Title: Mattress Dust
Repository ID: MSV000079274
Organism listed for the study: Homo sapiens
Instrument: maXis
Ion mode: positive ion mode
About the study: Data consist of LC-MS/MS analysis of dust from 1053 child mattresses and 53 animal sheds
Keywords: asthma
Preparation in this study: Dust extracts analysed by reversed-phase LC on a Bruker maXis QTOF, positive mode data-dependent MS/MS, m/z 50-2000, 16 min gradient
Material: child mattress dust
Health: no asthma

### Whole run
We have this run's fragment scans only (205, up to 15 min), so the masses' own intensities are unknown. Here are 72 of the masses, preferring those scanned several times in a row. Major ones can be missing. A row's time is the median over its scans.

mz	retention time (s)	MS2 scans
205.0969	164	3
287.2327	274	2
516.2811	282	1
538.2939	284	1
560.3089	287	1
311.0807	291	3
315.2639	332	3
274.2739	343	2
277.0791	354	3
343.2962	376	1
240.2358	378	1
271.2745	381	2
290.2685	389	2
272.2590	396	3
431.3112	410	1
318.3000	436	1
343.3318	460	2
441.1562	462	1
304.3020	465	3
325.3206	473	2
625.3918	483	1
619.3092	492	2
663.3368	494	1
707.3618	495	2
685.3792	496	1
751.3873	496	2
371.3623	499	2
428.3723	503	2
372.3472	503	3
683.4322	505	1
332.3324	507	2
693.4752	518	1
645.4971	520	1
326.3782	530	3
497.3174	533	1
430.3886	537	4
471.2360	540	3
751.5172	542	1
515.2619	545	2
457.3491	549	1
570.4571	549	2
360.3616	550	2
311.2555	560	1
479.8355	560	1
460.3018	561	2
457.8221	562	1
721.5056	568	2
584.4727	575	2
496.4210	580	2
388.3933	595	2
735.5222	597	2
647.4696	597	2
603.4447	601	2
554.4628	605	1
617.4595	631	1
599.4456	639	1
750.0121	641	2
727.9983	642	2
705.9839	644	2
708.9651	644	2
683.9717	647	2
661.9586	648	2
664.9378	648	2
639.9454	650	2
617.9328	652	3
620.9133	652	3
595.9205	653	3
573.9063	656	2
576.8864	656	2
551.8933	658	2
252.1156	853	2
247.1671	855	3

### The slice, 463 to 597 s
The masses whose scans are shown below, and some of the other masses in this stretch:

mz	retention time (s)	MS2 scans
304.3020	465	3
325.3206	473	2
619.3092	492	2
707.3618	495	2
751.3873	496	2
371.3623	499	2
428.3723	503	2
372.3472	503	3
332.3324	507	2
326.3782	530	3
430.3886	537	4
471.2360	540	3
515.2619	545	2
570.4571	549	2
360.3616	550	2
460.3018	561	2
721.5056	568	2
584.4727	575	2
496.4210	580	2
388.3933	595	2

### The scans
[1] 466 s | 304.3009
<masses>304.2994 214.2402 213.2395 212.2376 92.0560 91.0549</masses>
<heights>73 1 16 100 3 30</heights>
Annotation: [M]+ of C21H38N: Benzododecinium, CCCCCCCCCCCC[N+](C)(C)Cc1ccccc1, or an isomer much like it. Class: Benzene and substituted derivatives.
Assigned peaks:
  304.2994 = C21H38N+ (precursor)
  212.2376 = C14H30N+
  91.0549 = C7H7+

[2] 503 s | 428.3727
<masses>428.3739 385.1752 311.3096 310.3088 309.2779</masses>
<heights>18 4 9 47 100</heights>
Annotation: The ion is C25H50NO4+.
Assigned peaks:
  428.3739 = C25H50NO4+ (precursor)
  310.3088 = C20H40NO+
  309.2779 = C20H37O2+
Possible structures for C25H50NO4 [M]+ (probability):
  CCCCCCCCC=CCCCCCCCC(=O)OCC[N+](C)(CCO)CCO, p=0.19
  other, p=0.81

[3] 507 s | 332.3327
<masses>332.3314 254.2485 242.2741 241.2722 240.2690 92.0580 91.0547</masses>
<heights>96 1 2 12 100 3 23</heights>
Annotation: [M]+ of C23H42N: Benzyl-dimethyl-tetradecylammonium, CCCCCCCCCCCCCC[N+](C)(C)Cc1ccccc1, or an isomer much like it.
Assigned peaks:
  332.3314 = C23H42N+ (precursor)
  240.2690 = C16H34N+
  91.0547 = C7H7+

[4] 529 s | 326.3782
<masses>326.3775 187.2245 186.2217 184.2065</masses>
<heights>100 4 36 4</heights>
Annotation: [M]+ of C22H48N: Didecyl-dimethylammonium, CCCCCCCCCC[N+](C)(C)CCCCCCCCCC, or an isomer much like it.
Assigned peaks:
  326.3775 = C22H48N+ (precursor)
  186.2217 = C12H28N+
  184.2065 = C12H26N+

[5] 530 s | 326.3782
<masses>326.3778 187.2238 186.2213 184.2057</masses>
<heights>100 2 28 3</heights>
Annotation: [M]+ of C22H48N: Didecyl-dimethylammonium, CCCCCCCCCC[N+](C)(C)CCCCCCCCCC, or an isomer much like it.
Assigned peaks:
  326.3778 = C22H48N+ (precursor)
  186.2213 = C12H28N+
  184.2057 = C12H26N+

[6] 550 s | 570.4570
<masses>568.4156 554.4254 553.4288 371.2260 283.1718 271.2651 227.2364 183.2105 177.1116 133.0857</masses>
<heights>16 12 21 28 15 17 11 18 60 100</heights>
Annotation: C29H64NO9+; most likely C29H60O9 as [M+NH4]+. No structure assigned. Class: Organooxygen compounds.
Assigned peaks:
  554.4254 = C28H60NO9+
  553.4288 = C29H61O9+
  371.2260 = C16H35O9+
  271.2651 = C17H35O2+
  227.2364 = C15H31O+
  183.2105 = C13H27+
Possible structures for C29H60O9 [M+NH4]+ (probability):
  CCCCCCCCCCCCCOCCOCCOCCOCCOCCOCCOCCOCCO, p=0.28
  CC(C)CCCCCCCCCCOCCOCCOCCOCCOCCOCCOCCOCCO, p=0.10
  other, p=0.62

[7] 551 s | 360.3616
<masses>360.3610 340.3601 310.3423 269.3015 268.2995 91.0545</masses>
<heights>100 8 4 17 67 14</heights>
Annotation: [M]+ of C25H46N: Cetalkonium, CCCCCCCCCCCCCCCC[N+](C)(C)Cc1ccccc1, or an isomer much like it.
Assigned peaks:
  360.3610 = C25H46N+ (precursor)
  268.2995 = C18H38N+
  91.0545 = C7H7+

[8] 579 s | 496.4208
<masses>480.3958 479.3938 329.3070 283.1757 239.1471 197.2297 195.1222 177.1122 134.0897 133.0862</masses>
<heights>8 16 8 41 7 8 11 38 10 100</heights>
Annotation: C26H58NO7+; most likely C26H54O7 as [M+NH4]+. No structure assigned.
Assigned peaks:
  479.3938 = C26H55O7+
  283.1757 = C12H27O7+
  239.1471 = C10H23O6+
  195.1222 = C8H19O5+
Possible structures for C26H54O7 [M+NH4]+ (probability):
  3,6,9,12,15,18-Hexaoxadotriacontan-1-ol, CCCCCCCCCCCCCCOCCOCCOCCOCCOCCOCCO, p=0.43
  CCCCCCCCCCCCC(C)OCCOCCOCCOCCOCCOCCO (in silico), p=0.07
  other, p=0.50

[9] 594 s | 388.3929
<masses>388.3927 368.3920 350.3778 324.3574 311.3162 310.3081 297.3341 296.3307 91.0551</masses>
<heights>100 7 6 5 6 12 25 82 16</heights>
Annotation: [M]+ of C27H50N: N-Benzyldimethylstearyl ammonium, CCCCCCCCCCCCCCCCCC[N+](C)(C)Cc1ccccc1, or an isomer much like it.
Assigned peaks:
  388.3927 = C27H50N+ (precursor)
  350.3778 = C24H48N+
  296.3307 = C20H42N+
  91.0551 = C7H7+

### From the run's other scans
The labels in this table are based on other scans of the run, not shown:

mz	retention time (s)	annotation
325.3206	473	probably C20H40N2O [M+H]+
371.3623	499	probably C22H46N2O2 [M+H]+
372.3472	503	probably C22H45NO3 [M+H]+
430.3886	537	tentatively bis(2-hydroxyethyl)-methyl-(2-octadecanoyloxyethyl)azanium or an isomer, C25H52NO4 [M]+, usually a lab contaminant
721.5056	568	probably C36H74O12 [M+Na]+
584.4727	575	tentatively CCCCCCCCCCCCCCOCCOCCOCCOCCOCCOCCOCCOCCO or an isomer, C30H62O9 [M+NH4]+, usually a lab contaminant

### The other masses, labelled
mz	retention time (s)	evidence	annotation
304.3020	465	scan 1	Benzododecinium or an isomer, C21H38N [M]+, usually a lab contaminant
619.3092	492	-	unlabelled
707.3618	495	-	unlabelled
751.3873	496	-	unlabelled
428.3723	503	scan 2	C25H50NO4+
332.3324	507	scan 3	Benzyl-dimethyl-tetradecylammonium or an isomer, C23H42N [M]+, usually a lab contaminant
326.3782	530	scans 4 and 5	Didecyl-dimethylammonium or an isomer, C22H48N [M]+, usually a lab contaminant
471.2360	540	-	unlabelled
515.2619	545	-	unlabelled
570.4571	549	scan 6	probably C29H60O9 [M+NH4]+
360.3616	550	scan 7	Cetalkonium or an isomer, C25H46N [M]+, usually a lab contaminant
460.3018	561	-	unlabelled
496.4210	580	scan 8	probably C26H54O7 [M+NH4]+, in a PEG-type series, so probably a contaminant
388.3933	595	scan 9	N-Benzyldimethylstearyl ammonium or an isomer, C27H50N [M]+, usually a lab contaminant